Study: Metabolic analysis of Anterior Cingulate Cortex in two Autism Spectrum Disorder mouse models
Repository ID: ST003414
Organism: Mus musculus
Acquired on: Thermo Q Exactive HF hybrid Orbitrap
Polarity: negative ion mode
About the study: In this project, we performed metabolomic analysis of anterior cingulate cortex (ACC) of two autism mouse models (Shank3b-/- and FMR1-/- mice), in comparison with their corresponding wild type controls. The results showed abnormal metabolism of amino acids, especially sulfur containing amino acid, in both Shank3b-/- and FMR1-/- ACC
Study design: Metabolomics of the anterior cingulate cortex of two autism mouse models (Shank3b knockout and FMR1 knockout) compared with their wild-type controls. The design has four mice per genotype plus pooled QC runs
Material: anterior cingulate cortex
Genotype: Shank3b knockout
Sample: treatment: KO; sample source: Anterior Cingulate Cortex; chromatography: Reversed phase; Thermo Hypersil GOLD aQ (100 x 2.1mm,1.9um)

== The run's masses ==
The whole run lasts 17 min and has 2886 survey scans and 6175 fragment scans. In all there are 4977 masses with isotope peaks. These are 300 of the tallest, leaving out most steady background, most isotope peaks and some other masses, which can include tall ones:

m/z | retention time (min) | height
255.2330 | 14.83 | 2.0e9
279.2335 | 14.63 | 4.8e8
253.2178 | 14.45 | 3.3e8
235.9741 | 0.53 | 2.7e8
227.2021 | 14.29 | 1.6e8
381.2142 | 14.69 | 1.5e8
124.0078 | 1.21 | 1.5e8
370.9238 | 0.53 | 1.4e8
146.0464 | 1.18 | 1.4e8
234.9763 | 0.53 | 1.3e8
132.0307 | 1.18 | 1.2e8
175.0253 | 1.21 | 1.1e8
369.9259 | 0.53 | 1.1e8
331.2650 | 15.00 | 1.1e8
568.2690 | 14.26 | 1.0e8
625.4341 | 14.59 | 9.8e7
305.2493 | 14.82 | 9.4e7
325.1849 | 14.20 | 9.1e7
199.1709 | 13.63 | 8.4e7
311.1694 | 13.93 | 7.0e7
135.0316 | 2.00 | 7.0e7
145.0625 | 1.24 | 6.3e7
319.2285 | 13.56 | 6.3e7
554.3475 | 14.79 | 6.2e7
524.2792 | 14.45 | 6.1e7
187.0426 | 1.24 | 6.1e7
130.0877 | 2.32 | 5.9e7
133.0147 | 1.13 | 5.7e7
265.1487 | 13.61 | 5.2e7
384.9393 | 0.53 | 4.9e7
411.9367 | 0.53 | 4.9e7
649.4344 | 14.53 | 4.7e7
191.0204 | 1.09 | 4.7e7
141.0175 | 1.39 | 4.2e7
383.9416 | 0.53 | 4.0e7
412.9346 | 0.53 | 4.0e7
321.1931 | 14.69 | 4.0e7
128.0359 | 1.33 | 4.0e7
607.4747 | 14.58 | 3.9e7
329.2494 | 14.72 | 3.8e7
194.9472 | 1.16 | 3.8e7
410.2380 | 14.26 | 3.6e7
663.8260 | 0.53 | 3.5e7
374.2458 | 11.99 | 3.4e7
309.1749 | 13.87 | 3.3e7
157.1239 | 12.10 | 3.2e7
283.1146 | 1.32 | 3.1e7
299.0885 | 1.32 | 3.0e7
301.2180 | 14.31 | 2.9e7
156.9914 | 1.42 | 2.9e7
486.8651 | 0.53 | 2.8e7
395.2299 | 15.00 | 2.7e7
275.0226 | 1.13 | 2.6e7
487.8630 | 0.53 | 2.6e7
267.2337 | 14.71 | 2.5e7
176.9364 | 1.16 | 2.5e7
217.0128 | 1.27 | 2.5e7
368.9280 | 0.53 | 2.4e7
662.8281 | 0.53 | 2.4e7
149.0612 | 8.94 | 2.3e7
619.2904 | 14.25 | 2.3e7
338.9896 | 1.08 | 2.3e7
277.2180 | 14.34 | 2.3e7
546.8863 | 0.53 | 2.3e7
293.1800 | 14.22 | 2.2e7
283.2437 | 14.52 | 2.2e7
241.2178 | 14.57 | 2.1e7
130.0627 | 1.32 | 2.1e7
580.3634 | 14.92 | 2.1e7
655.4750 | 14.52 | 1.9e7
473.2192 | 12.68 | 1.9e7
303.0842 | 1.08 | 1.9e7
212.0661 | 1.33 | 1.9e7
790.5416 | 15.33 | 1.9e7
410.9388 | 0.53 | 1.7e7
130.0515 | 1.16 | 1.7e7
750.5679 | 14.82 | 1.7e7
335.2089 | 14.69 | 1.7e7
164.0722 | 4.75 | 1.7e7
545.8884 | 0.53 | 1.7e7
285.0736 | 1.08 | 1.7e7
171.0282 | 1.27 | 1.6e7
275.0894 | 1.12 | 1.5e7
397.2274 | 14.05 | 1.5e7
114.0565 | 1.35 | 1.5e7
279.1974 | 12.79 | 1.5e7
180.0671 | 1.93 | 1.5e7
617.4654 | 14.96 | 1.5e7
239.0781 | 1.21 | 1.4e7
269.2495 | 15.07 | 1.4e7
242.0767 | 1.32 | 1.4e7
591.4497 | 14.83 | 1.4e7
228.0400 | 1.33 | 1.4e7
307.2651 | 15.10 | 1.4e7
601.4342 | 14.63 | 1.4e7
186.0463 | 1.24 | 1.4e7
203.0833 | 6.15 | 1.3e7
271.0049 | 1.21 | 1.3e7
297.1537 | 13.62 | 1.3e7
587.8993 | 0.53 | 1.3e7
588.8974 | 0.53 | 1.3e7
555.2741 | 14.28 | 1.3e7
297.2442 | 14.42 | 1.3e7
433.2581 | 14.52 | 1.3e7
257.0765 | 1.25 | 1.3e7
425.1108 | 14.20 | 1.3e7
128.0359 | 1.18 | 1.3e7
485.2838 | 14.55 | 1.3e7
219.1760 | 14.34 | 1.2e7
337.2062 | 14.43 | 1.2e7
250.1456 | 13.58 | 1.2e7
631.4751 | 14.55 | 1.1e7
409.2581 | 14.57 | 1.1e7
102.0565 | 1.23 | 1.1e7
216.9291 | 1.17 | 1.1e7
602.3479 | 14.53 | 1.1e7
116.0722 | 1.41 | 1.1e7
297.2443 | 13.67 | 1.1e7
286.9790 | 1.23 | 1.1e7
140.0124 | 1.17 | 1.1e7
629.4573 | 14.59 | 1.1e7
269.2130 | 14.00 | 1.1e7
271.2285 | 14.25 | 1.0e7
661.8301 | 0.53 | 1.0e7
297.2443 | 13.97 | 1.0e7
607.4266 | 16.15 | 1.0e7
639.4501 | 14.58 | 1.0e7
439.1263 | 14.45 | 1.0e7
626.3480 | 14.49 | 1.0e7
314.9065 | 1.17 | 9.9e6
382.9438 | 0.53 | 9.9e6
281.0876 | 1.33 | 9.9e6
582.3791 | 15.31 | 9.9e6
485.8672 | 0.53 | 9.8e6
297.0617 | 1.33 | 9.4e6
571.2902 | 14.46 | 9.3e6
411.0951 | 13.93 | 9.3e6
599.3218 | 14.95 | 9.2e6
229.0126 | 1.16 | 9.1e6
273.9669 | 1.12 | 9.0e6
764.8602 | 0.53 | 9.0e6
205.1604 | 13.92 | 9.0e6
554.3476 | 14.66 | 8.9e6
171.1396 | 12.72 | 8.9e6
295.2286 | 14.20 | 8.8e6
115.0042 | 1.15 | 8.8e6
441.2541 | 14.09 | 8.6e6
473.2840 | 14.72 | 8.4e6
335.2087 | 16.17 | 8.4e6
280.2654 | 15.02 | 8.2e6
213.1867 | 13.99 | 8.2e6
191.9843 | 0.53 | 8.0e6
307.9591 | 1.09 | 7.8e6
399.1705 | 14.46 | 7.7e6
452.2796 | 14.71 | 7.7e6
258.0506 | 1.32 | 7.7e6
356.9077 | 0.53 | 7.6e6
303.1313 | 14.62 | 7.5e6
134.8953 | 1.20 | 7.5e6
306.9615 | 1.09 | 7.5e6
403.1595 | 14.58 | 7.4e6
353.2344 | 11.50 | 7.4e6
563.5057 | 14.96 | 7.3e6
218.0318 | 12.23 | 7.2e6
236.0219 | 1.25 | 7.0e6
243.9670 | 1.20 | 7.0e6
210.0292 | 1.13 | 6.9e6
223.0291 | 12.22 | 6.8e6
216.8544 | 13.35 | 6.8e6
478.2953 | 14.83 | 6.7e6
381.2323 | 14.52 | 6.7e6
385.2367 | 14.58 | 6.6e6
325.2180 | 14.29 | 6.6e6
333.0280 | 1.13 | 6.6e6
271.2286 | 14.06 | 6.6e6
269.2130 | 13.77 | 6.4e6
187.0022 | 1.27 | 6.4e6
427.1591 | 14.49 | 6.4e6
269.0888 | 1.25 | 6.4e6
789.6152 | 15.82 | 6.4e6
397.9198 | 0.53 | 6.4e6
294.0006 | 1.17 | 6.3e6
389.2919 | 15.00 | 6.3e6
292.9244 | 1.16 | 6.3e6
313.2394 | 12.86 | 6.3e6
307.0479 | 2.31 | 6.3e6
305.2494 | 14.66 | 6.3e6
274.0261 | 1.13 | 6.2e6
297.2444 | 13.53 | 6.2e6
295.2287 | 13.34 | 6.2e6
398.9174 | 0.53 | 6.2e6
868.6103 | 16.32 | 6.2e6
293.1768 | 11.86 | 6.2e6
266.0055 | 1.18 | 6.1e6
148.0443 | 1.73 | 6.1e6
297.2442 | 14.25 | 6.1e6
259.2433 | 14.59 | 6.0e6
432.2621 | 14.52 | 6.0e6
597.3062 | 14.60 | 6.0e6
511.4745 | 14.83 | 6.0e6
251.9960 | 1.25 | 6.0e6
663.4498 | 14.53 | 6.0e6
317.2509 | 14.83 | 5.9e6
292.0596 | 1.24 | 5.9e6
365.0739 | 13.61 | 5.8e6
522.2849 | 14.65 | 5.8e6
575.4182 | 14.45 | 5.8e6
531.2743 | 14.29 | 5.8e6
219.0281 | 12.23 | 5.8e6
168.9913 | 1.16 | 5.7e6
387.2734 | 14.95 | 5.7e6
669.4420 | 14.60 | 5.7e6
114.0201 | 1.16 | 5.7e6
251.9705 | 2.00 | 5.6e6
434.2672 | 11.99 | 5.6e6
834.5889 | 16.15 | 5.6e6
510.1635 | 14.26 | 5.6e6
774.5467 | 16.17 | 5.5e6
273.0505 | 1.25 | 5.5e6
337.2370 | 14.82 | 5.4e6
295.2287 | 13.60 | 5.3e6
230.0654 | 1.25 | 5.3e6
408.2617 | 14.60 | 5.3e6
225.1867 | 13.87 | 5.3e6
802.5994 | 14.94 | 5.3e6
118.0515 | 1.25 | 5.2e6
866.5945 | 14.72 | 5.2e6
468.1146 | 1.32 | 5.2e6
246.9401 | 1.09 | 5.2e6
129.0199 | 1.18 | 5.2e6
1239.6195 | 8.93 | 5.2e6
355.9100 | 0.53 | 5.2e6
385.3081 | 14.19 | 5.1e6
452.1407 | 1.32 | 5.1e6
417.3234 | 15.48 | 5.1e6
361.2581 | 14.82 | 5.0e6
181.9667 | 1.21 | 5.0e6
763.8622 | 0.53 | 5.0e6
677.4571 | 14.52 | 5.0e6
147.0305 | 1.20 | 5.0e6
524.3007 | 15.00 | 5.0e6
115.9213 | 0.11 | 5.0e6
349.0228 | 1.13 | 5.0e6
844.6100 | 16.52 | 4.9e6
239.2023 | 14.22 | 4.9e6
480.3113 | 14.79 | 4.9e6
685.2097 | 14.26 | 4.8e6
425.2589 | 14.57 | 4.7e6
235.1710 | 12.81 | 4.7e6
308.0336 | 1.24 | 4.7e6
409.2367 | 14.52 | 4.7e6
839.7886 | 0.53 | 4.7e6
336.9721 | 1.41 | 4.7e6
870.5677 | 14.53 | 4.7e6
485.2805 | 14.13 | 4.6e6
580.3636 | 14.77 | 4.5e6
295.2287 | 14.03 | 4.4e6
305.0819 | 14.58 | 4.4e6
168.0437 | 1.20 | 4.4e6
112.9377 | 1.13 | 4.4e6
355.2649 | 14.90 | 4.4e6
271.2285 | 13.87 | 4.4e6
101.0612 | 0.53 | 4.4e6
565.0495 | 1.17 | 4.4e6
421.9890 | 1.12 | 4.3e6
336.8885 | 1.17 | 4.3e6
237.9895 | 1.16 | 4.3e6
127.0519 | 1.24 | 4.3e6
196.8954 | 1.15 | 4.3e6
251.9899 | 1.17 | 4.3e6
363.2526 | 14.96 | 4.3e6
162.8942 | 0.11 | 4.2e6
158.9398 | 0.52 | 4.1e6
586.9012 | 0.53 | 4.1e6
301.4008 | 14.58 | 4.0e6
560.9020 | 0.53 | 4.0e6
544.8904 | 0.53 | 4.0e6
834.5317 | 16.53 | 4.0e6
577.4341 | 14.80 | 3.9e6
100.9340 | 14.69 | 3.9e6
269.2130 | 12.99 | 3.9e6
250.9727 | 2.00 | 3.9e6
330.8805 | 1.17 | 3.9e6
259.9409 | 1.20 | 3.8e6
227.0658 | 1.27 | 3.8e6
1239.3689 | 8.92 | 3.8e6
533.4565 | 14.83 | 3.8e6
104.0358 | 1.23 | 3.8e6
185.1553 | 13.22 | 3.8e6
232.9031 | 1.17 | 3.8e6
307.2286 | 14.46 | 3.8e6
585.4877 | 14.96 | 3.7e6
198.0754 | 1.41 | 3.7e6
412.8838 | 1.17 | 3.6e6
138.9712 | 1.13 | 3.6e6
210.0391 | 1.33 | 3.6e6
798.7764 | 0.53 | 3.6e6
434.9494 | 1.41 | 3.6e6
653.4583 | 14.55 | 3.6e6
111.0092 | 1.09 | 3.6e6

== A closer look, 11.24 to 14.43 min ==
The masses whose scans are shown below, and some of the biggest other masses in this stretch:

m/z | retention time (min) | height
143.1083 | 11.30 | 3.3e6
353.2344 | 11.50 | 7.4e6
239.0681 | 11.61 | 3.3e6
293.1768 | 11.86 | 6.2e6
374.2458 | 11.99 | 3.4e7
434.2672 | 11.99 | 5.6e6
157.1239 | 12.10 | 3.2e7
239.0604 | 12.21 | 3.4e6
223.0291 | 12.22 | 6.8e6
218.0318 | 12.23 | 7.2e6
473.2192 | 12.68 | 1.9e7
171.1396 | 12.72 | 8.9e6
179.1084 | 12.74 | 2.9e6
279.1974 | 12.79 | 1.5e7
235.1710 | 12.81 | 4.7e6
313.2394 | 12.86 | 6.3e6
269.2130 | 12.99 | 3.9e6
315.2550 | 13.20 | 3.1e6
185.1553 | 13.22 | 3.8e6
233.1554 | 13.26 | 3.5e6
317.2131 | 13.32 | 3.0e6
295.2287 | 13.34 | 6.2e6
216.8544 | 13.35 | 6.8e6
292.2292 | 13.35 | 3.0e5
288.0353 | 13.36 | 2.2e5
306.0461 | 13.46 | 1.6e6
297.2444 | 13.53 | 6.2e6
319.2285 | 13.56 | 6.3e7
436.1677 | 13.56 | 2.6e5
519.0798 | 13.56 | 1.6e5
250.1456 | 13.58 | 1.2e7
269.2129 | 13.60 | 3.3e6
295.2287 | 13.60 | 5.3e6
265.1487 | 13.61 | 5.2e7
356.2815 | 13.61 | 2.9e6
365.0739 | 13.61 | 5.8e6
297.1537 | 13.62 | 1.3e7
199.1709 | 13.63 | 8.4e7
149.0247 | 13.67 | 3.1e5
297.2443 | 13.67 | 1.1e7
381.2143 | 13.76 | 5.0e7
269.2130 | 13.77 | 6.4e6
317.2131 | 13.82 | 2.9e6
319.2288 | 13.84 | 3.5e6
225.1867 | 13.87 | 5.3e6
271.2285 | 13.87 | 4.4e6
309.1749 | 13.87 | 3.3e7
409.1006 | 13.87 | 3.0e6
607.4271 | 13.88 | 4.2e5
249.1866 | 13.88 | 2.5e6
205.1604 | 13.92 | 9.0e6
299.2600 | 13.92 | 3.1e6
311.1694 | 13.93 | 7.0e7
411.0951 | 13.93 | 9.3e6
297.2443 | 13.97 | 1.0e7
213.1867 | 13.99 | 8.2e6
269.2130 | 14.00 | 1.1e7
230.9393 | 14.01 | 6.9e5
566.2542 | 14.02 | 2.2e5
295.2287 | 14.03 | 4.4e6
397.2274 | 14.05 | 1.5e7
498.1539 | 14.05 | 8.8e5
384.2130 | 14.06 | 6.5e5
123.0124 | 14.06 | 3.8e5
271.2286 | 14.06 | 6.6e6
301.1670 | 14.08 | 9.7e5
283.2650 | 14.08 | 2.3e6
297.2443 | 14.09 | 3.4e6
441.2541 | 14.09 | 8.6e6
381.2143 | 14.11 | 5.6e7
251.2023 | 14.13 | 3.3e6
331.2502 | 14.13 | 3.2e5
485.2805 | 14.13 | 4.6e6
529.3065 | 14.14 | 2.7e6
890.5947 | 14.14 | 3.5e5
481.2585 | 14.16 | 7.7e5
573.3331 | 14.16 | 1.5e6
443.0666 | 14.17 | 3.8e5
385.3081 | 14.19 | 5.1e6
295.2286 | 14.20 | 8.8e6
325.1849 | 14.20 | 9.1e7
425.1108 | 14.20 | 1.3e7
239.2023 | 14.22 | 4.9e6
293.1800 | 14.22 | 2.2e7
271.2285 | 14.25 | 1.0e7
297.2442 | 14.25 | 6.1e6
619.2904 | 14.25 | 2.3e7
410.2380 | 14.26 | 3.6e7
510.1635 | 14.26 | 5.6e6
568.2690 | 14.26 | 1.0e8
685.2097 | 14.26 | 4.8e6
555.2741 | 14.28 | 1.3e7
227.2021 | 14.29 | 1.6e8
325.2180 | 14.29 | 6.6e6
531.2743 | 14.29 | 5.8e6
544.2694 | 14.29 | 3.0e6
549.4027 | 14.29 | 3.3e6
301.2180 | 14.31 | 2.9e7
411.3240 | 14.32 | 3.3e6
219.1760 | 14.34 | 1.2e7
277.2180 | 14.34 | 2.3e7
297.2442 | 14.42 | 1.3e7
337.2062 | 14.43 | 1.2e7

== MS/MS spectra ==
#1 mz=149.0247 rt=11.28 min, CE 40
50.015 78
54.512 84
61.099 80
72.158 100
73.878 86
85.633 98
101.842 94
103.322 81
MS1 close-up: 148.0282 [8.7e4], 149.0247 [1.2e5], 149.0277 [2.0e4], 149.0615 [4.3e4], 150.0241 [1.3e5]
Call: Ion formula probably C8H5O3-. This scan alone may not settle the call. Much of the strong signal is not assigned to this ion.

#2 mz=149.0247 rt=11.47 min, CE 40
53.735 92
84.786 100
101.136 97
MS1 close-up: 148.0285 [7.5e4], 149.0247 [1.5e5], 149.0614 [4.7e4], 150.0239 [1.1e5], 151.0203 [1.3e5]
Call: Ion formula probably C8H5O3-. This scan alone may not settle the call. Much of the strong signal is not assigned to this ion.

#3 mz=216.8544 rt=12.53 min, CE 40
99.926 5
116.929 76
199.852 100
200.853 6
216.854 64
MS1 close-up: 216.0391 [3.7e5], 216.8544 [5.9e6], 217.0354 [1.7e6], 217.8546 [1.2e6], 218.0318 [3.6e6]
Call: Likely inorganic or metal-containing ion. Estimated probability 0.80.

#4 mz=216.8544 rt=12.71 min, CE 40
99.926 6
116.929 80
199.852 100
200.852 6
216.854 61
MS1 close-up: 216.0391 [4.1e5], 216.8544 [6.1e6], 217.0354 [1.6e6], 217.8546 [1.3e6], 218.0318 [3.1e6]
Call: Likely inorganic or metal-containing ion. Estimated probability 0.80.

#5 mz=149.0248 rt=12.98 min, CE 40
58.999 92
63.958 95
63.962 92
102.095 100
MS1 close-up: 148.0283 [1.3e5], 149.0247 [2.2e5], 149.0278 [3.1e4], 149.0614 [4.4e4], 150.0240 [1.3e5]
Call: Ion formula C8H5O3-; adduct and structure open. Much of the strong signal is not assigned to this ion.

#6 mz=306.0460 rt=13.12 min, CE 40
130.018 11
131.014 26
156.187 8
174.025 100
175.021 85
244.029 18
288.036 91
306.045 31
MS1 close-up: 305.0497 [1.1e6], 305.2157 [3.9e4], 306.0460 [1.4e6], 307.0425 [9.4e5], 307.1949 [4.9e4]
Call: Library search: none. Ranked ion formulas (unconfirmed): C14H10ClFN3O2- 0.45. Mass differences fit H2O to 288.036.

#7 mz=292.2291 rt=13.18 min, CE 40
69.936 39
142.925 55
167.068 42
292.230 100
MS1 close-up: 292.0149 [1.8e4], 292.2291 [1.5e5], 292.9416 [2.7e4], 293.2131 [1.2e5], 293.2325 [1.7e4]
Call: Ion formula C18H30NO2-; adduct and structure open. This scan alone may not settle the call. Much of the strong signal is not assigned to this ion.

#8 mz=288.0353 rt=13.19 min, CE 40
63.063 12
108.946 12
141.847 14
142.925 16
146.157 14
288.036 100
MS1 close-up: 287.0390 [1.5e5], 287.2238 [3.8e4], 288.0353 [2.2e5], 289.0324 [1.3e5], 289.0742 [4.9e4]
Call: Likely inorganic or metal-containing ion. Estimated probability 0.65.

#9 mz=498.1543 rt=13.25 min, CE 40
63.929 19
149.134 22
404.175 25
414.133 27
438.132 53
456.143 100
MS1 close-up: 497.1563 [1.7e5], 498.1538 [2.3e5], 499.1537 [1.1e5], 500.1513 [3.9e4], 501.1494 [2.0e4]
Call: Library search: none. Ranked ion formulas (unconfirmed): C25H28N3O4S2- 0.64. If right, neutral C25H29N3O4S2, [M-H]-. Mass differences fit C2H2O to 456.143, C2H4O2 to 438.132.

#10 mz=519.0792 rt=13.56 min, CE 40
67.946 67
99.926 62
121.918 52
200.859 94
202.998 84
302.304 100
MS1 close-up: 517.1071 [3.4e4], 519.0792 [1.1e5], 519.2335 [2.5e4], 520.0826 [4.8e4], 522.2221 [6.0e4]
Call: Ion formula probably C23H19O14-. Much of the strong signal is not assigned to this ion.

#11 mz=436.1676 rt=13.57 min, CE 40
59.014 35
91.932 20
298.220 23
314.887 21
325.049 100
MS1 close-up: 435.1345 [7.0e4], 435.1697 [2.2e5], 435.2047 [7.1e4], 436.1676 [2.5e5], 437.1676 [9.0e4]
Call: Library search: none. Ranked ion formulas (unconfirmed): C18H32NO7P2- 0.14.

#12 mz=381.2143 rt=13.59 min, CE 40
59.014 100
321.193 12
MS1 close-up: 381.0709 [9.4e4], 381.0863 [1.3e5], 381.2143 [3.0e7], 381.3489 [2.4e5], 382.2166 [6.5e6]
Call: Formula only (level 4): ion C17H33O9-; adduct uncertain.

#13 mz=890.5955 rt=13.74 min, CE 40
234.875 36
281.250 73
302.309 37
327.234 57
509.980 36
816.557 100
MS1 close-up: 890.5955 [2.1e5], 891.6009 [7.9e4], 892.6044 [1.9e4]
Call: PC 18:1_22:6, C48H82NO8P, [M+CH3COO]-; phosphatidylcholine by its class-specific fragments.

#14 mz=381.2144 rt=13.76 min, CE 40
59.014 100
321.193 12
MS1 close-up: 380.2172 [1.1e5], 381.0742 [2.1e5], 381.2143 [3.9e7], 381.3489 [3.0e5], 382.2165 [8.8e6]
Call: Formula only (level 4): ion C17H33O9-; adduct uncertain.

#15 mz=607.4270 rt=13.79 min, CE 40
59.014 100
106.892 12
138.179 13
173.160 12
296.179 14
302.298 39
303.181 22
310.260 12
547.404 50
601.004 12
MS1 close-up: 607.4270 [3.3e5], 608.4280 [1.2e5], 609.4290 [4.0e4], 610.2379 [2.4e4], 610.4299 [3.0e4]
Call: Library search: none. No formula scored well. Mass differences fit C2H4O2 to 547.404.

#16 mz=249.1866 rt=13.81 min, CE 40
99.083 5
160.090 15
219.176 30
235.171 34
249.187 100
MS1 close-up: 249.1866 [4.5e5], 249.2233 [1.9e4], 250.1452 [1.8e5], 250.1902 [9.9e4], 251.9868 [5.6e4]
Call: C16H25O2-; most likely C16H26O2 as [M-H]-. No structure assigned. Estimated probability 0.99.
Structure candidates for C16H26O2 [M-H]-, most likely first:
- 2,6-ditert-butyl-4-(methoxymethyl)phenol, COCc1cc(C(C)(C)C)c(O)c(C(C)(C)C)c1: 24%
- 4-(methoxymethyl)-2,6-bis(2-methylpropyl)phenol, COCc1cc(CC(C)C)c(O)c(CC(C)C)c1: 6%
- Cc1cc(C(C)(C)CC(C)(C)C)cc(CO)c1O: 6%
- 2,6-di(butan-2-yl)-4-(methoxymethyl)phenol, CCC(C)c1cc(COC)cc(C(C)CC)c1O: 4%
- something else: 60%

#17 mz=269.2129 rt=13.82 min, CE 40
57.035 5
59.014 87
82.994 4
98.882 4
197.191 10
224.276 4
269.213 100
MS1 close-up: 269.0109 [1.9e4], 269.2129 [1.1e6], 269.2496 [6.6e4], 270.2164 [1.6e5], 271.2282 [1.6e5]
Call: Ion formula C16H29O3-; adduct and structure open. Estimated probability 0.95.

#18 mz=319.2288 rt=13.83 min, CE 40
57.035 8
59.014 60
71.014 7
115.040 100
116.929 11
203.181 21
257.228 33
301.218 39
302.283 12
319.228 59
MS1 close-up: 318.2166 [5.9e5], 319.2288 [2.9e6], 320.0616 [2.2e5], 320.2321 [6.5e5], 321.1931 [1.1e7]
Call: FA 20:4;O, C20H32O3, [M-H]- (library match). The places of the oxygens and of any double bond are not determined.

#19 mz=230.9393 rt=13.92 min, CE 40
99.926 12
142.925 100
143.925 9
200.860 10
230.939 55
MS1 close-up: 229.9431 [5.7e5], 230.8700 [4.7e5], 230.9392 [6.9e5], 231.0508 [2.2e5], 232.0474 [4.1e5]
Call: Likely inorganic or metal-containing ion. Estimated probability 0.80. The spectrum may be mixed.

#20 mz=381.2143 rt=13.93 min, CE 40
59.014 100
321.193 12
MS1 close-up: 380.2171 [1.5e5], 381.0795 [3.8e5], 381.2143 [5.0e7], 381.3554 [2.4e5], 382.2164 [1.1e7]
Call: Formula only (level 4): ion C17H33O9-; adduct uncertain.

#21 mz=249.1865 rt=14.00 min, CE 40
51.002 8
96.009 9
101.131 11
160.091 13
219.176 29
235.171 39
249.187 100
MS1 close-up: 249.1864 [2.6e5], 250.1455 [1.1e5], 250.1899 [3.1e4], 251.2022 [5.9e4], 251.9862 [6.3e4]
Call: C16H25O2-; most likely C16H26O2 as [M-H]-. No structure assigned. Estimated probability 0.97.
Structure candidates for C16H26O2 [M-H]-, most likely first:
- 2,6-ditert-butyl-4-(methoxymethyl)phenol, COCc1cc(C(C)(C)C)c(O)c(C(C)(C)C)c1: 23%
- 4-(methoxymethyl)-2,6-bis(2-methylpropyl)phenol, COCc1cc(CC(C)C)c(O)c(CC(C)C)c1: 6%
- Cc1cc(C(C)(C)CC(C)(C)C)cc(CO)c1O: 6%
- 2,6-di(butan-2-yl)-4-(methoxymethyl)phenol, CCC(C)c1cc(COC)cc(C(C)CC)c1O: 4%
- something else: 61%

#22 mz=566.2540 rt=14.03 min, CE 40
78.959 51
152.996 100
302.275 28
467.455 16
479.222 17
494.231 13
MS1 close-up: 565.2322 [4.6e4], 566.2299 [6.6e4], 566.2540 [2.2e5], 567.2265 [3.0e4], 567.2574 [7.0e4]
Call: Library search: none. Ranked ion formulas (unconfirmed): C28H41NO9P- 0.82. If right, neutral C28H42NO9P, [M-H]-.

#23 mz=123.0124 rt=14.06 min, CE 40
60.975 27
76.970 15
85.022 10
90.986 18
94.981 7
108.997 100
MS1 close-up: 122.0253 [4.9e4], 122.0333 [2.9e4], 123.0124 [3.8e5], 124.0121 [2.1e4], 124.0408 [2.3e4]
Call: Ion formula probably C3H7O3S-. Estimated probability 0.63.

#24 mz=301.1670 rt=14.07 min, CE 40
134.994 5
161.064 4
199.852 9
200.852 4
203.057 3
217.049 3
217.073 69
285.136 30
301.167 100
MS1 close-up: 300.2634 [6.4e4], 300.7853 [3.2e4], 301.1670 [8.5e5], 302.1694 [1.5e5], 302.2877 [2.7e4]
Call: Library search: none. Ranked ion formulas (unconfirmed): C15H25O6- 0.82. If right, neutral C15H26O6, [M-H]-.

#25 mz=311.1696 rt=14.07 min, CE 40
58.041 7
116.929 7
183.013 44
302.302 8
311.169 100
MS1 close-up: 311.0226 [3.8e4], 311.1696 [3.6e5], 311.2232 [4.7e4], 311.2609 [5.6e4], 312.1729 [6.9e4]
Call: Likely C11-LAS, CCCCCCC(CCCC)c1ccc(S(=O)(=O)O)cc1 or a close isomer (C17H28O3S, [M-H]-). Estimated probability 0.78.
Structure candidates for C17H28O3S [M-H]-, most likely first:
- C11-LAS, CCCCCCC(CCCC)c1ccc(S(=O)(=O)O)cc1: 35%
- 4-undecan-3-ylbenzenesulfonic acid, CCCCCCCCC(CC)c1ccc(S(=O)(=O)O)cc1: 12%
- 4-undecylbenzenesulfonic acid, CCCCCCCCCCCc1ccc(S(=O)(=O)O)cc1: 5%
- something else: 48%

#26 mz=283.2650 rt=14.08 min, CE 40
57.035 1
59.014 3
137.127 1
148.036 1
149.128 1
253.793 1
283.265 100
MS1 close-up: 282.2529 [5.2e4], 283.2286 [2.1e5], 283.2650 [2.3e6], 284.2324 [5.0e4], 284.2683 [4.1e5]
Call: Ion formula C18H35O2-; adduct and structure open. May be an in-source fragment. Estimated probability 0.99.

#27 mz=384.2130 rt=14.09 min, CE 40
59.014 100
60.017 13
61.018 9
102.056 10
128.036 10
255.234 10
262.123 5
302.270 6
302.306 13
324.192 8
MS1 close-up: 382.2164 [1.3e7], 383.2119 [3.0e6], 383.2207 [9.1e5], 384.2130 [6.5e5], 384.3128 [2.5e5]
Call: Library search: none. No formula scored well.

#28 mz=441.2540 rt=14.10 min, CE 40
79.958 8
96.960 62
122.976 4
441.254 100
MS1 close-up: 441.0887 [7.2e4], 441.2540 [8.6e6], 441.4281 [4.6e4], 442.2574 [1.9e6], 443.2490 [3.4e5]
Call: [M-H]- of C20H42O8S; a weak lead is CCCCCCCCCCCCOCCOCCOCCOCCOS(=O)(=O)O or something close to it. Estimated probability 0.59.

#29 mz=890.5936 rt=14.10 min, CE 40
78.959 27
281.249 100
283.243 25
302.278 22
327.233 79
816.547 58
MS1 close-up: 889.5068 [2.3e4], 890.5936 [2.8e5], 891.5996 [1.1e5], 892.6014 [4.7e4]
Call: C50H85NO10P-; most likely C48H82NO8P as [M+CH3COO]-. No structure assigned. Estimated probability 0.91.

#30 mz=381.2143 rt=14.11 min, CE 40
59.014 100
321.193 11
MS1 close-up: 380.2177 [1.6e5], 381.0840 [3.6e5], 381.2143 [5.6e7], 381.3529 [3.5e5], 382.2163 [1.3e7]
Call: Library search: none. Ranked ion formulas (unconfirmed): C17H33O9- 0.86. Mass differences fit C2H4O2 to 321.193.

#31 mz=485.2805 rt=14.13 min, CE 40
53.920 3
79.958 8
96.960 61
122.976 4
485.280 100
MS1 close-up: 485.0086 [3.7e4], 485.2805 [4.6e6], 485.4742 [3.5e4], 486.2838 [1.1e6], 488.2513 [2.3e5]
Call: [M-H]- of C22H46O9S; a weak lead is C12-alkyl-5-ethoxy-sulfate, CCCCCCCCCCCCOCCOCCOCCOCCOCCOS(=O)(=O)O or something close to it. Estimated probability 0.51.

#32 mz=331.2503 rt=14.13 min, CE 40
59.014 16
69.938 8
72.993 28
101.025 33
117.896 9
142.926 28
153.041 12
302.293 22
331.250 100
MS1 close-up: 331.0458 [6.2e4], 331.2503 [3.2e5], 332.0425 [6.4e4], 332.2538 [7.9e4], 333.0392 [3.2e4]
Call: Ion formula probably C18H35O5-. This scan alone may not settle the call.

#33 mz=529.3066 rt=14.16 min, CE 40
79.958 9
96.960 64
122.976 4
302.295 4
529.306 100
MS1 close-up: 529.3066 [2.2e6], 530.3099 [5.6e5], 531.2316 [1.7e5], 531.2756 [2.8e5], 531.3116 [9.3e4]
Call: C24H49O10S-; most likely C24H50O10S as [M-H]-. No structure assigned. Estimated probability 0.97.
Structure candidates for C24H50O10S [M-H]-, most likely first:
- CCCCCCCCCCCCOCCOCCOCCOCCOCCOCCOS(=O)(=O)O: 48%
- something else: 52%

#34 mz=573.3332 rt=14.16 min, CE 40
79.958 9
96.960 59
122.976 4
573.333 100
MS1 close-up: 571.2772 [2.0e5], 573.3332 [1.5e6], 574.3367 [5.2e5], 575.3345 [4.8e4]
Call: C26H53O11S-; most likely C26H54O11S as [M-H]-. No structure assigned. Estimated probability 0.83. Class: Organic sulfuric acids and derivatives.
Structure candidates for C26H54O11S [M-H]-, most likely first:
- CCCCCCCCCCCCOCCOCCOCCOCCOCCOCCOCCOS(=O)(=O)O: 46%
- something else: 54%

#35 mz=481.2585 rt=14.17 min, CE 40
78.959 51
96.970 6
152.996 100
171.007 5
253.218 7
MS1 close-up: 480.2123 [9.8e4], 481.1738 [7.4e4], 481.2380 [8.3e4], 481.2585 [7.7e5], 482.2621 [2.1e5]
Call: Probably LPG 16:1, C22H43O9P, as [M-H]-. Estimated probability 0.89.

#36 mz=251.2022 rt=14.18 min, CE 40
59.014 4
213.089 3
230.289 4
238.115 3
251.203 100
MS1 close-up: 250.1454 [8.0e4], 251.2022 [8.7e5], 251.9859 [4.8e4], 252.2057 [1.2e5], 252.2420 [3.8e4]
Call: Ion formula probably C16H27O2-.

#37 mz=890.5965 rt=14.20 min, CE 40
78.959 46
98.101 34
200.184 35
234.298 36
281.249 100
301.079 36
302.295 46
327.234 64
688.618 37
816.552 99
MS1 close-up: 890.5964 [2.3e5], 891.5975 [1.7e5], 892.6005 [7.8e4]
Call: Fragments are those of a phosphatidylcholine. Mass fits PC 18:1_22:6, C48H82NO8P, as [M+CH3COO]-.

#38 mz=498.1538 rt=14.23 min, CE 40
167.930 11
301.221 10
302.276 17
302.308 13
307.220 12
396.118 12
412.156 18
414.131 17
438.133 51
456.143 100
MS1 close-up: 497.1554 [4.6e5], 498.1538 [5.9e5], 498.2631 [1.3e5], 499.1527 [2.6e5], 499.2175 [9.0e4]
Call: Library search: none. Ranked ion formulas (unconfirmed): C25H28N3O4S2- 0.47. Mass differences fit C2H2O to 456.143, C2H4O2 to 438.133.

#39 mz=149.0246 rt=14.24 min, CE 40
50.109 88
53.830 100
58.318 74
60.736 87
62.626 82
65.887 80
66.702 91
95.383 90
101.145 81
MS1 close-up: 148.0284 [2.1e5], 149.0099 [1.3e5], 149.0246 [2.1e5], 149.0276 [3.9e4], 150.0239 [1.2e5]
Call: Ion formula probably C8H5O3-. This scan alone may not settle the call. Much of the strong signal is not assigned to this ion.

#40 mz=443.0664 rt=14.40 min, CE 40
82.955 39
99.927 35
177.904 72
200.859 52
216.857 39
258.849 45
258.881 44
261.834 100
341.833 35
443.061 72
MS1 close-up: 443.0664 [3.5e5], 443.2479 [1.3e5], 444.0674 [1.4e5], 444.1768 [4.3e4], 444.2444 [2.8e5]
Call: Likely inorganic or metal-containing ion. Estimated probability 0.65.

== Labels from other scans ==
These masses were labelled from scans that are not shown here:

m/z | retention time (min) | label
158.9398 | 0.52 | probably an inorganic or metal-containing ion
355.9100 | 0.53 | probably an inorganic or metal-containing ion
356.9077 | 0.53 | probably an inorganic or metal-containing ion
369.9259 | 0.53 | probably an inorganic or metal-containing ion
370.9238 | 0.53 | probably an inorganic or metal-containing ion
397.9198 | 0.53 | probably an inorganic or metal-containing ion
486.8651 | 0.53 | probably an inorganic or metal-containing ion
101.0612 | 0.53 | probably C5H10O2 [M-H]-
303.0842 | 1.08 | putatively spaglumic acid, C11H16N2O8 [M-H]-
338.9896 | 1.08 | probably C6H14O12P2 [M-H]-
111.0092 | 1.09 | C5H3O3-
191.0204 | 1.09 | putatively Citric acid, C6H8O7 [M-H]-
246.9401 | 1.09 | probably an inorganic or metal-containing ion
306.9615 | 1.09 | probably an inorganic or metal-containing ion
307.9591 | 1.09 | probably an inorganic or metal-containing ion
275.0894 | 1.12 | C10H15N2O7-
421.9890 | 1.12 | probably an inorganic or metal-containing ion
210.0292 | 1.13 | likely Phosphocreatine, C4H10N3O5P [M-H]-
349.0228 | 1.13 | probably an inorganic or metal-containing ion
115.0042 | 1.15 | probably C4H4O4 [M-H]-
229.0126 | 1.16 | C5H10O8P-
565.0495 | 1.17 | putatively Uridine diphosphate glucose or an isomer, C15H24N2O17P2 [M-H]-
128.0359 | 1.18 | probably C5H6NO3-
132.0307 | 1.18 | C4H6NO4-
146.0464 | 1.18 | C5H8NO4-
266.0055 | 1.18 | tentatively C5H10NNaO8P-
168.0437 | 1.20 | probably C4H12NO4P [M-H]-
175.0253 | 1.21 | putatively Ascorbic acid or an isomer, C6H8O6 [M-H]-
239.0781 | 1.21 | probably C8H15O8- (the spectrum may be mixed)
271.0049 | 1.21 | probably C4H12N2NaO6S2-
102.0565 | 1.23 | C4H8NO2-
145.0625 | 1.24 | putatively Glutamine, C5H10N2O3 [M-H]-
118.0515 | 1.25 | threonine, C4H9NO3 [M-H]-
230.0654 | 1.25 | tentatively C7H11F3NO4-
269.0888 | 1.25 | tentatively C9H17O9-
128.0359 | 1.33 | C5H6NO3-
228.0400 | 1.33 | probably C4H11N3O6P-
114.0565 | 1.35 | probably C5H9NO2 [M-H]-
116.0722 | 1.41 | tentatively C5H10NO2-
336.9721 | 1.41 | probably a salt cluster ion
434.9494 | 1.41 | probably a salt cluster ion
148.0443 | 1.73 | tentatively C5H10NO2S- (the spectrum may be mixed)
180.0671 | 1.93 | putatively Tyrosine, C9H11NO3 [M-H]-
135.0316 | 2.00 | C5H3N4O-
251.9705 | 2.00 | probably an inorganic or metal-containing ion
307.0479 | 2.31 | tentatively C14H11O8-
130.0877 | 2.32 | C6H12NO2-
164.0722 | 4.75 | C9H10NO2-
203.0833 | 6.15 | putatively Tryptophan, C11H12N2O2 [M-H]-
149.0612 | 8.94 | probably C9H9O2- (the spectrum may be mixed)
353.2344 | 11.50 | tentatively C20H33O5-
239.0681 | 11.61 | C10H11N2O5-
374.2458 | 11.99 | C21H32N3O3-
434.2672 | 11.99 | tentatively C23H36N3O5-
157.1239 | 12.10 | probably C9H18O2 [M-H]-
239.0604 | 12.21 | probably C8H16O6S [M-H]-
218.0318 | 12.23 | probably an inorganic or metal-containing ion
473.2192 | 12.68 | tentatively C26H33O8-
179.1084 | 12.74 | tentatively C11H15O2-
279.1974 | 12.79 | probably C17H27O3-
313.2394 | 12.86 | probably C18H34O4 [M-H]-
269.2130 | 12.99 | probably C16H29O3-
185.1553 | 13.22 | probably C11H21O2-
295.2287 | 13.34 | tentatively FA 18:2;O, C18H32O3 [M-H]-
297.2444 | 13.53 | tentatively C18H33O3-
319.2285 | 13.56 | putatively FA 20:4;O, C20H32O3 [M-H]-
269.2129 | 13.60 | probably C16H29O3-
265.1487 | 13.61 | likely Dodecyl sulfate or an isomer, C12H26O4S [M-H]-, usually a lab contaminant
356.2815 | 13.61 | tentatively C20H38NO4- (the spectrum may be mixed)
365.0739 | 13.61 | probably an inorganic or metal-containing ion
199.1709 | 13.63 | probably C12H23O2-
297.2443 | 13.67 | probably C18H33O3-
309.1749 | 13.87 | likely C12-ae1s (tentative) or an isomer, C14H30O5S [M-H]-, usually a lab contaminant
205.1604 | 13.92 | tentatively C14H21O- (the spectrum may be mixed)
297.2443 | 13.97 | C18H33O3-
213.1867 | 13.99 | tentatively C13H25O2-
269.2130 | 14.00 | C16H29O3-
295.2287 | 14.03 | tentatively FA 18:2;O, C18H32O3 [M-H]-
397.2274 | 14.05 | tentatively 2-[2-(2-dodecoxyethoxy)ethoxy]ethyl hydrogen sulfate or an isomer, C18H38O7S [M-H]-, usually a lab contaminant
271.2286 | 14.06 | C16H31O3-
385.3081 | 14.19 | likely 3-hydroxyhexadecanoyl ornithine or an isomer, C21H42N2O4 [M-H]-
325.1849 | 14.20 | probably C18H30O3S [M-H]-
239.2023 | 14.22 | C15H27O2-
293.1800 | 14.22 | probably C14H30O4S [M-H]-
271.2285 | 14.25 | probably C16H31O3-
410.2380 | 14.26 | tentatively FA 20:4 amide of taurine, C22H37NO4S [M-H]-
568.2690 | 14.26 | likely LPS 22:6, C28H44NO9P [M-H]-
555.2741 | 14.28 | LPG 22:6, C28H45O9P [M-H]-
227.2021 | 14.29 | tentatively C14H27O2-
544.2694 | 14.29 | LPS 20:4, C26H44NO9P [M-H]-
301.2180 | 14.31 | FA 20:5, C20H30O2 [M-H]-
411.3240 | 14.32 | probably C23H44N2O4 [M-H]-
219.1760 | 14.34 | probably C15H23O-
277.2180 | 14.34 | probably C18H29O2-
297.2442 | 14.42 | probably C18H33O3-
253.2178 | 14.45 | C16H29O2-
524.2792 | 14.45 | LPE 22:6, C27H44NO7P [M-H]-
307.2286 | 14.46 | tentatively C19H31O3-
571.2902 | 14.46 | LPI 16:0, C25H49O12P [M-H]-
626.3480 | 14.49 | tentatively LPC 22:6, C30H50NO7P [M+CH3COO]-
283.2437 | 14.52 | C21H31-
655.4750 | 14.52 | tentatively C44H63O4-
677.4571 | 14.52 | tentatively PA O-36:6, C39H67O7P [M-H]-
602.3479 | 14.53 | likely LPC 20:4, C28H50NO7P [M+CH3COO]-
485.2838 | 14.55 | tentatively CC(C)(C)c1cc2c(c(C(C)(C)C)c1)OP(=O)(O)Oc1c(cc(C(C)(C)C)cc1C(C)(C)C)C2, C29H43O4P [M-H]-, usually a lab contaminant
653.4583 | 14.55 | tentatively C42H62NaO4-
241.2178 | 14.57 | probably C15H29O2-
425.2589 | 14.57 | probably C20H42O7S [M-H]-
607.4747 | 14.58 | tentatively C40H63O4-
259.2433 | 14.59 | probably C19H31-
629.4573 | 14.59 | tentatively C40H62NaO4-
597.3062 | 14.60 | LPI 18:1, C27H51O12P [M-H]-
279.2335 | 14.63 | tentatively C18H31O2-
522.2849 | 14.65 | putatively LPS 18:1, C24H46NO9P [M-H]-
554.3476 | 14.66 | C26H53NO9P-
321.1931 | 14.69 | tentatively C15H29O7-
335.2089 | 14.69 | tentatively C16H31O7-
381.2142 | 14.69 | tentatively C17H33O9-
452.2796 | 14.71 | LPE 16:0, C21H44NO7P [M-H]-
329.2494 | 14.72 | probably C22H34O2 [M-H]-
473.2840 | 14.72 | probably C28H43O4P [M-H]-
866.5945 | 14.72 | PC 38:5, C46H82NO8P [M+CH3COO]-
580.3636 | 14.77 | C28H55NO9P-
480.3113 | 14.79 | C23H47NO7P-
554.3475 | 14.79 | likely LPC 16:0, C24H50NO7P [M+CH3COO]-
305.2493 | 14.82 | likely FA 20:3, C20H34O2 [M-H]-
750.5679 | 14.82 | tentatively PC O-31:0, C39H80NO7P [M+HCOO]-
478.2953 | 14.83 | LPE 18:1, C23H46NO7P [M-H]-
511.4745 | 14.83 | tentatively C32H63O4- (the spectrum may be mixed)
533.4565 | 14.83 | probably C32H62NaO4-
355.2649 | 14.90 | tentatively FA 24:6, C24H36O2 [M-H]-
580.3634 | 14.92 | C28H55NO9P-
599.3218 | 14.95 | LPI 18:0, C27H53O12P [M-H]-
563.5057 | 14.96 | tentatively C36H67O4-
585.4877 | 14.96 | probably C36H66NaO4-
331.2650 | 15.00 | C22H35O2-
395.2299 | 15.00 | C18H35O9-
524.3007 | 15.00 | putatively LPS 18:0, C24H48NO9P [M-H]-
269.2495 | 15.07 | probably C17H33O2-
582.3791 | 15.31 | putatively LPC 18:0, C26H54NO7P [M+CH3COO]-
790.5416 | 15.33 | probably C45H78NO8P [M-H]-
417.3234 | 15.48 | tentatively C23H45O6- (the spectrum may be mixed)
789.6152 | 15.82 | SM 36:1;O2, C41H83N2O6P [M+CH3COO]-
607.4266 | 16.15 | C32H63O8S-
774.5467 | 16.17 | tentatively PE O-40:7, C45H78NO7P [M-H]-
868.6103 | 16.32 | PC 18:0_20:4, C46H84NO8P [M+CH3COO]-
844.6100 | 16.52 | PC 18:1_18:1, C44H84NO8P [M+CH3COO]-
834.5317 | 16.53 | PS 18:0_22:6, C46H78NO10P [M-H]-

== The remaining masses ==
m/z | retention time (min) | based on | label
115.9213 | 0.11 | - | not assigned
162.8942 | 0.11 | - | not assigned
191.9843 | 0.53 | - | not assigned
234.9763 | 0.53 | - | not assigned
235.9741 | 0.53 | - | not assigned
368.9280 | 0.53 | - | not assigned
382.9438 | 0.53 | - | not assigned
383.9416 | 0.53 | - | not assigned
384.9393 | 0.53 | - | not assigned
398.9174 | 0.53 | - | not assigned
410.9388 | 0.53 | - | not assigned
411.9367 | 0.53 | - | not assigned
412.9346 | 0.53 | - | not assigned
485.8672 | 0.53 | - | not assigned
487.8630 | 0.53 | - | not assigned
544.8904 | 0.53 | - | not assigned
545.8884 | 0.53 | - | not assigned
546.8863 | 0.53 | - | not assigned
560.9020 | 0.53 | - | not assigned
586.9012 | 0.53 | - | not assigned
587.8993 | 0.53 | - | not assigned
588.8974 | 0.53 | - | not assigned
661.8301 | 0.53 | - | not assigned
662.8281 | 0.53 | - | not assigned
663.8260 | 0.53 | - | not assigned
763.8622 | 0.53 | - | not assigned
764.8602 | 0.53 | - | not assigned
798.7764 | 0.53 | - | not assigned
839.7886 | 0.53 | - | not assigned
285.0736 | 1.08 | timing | probably [M-H-H2O]- of the molecule that gives 303.0842 (putatively spaglumic acid)
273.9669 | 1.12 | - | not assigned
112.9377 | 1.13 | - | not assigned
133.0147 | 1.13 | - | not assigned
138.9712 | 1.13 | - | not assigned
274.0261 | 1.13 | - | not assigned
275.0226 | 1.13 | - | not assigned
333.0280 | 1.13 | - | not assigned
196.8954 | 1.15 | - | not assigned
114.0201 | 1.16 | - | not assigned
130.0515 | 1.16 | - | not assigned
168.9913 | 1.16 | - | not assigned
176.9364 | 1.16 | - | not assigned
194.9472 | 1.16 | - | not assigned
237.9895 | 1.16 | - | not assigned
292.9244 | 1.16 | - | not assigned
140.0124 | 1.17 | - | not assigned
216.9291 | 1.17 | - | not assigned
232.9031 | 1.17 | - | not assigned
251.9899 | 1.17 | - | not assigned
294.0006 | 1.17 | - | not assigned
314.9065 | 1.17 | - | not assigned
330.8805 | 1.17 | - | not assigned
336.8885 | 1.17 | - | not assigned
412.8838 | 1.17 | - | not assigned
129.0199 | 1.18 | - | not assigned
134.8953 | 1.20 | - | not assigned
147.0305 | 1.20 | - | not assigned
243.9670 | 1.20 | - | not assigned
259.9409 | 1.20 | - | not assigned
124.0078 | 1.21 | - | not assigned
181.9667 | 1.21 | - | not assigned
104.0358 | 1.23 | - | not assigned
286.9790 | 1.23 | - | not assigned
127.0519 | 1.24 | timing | probably [M-H-H2O]- of the molecule that gives 145.0625 (putatively Glutamine)
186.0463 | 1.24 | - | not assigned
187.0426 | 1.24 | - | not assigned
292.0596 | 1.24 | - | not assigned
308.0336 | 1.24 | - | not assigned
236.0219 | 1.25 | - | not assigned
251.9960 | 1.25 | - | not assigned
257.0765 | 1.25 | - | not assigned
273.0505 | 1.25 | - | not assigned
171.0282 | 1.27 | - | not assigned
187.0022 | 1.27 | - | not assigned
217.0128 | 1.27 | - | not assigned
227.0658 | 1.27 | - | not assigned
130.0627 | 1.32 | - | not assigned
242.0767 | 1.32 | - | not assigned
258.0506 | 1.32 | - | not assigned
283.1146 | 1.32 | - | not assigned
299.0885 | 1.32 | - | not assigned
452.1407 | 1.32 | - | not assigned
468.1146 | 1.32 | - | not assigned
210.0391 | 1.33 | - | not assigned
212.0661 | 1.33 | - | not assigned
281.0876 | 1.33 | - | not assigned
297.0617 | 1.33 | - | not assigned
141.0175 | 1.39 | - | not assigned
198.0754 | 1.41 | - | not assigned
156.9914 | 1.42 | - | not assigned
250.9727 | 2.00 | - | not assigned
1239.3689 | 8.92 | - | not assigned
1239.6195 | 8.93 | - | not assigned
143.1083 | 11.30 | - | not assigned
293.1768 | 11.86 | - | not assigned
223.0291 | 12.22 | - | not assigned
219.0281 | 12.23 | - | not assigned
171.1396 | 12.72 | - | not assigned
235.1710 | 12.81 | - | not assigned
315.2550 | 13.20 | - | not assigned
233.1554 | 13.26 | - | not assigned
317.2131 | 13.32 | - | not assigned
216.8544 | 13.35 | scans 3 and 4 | probably an inorganic or metal-containing ion
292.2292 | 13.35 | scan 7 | probably C18H30NO2- (the spectrum may be mixed)
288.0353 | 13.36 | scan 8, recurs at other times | probably an inorganic or metal-containing ion (perhaps background, or a peak's tail)
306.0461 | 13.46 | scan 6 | not assigned
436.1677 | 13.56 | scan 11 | not assigned
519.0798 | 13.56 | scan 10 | tentatively C23H19O14- (the spectrum may be mixed)
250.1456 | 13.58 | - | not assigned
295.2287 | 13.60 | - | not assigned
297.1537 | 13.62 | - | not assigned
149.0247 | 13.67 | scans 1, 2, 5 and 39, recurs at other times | tentatively C8H5O3- (the spectrum may be mixed) (perhaps background, or a peak's tail)
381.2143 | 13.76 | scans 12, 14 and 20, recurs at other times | C17H33O9- (perhaps background, or a peak's tail)
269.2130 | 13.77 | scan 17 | C16H29O3-
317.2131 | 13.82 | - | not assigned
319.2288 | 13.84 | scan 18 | putatively FA 20:4;O, C20H32O3 [M-H]-
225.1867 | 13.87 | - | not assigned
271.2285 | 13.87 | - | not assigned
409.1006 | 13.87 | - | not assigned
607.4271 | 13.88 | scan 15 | not assigned
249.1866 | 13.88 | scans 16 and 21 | probably C16H26O2 [M-H]-
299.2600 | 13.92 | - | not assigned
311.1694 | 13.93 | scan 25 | likely C11-LAS or an isomer, C17H28O3S [M-H]-, usually a lab contaminant
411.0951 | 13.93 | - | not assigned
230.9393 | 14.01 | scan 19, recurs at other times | probably an inorganic or metal-containing ion (perhaps background, or a peak's tail)
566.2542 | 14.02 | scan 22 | not assigned
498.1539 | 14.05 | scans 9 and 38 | not assigned
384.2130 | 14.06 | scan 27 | not assigned
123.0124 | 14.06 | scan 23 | tentatively C3H7O3S-
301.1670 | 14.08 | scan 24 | not assigned
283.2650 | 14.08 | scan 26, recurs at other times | C18H35O2- (perhaps background, or a peak's tail)
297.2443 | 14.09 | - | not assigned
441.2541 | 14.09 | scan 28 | tentatively CCCCCCCCCCCCOCCOCCOCCOCCOS(=O)(=O)O or an isomer, C20H42O8S [M-H]-, usually a lab contaminant
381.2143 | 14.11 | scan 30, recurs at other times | not assigned (perhaps background, or a peak's tail)
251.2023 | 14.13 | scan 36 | tentatively C16H27O2-
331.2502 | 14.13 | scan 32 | tentatively C18H35O5-
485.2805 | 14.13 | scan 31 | tentatively C12-alkyl-5-ethoxy-sulfate or an isomer, C22H46O9S [M-H]-, usually a lab contaminant
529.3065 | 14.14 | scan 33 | probably C24H50O10S [M-H]-
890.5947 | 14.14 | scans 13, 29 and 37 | PC 18:1_22:6, C48H82NO8P [M+CH3COO]-
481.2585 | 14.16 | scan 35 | likely LPG 16:1, C22H43O9P [M-H]-
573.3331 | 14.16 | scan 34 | probably C26H54O11S [M-H]-
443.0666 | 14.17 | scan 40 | probably an inorganic or metal-containing ion
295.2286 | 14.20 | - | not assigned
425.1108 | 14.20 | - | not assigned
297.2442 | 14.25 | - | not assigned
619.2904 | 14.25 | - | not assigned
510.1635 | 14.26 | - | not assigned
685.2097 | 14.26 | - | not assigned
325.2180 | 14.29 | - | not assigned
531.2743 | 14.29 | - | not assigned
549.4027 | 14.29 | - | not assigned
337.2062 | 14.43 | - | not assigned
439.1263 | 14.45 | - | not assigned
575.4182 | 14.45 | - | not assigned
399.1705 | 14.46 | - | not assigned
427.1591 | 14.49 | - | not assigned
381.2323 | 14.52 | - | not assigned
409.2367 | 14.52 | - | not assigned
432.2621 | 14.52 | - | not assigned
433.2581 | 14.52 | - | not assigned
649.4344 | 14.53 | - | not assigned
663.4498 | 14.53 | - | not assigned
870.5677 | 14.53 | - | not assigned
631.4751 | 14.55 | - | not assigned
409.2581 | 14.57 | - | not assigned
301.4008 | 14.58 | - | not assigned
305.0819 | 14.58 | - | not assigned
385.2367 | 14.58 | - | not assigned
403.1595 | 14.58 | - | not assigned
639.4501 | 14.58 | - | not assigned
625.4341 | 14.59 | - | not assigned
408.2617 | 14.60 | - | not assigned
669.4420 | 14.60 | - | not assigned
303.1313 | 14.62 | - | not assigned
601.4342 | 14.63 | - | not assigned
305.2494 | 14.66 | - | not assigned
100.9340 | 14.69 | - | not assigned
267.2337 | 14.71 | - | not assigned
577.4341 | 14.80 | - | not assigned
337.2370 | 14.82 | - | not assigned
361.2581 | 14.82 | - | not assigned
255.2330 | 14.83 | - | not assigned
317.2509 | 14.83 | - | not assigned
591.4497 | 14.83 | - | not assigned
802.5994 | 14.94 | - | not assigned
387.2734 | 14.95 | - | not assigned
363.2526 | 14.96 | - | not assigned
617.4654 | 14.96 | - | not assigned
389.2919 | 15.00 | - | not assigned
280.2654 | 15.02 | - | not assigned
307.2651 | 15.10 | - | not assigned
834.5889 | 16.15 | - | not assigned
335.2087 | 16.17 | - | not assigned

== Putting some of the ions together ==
- At 1.08 min, 2 masses probably come from one molecule, putatively spaglumic acid (C11H16N2O8): 303.0842 [M-H]- and 285.0736 [M-H-H2O]-.
- At 1.24 min, 2 masses probably come from one molecule, putatively Glutamine (C5H10N2O3): 145.0625 [M-H]- and 127.0519 [M-H-H2O]-.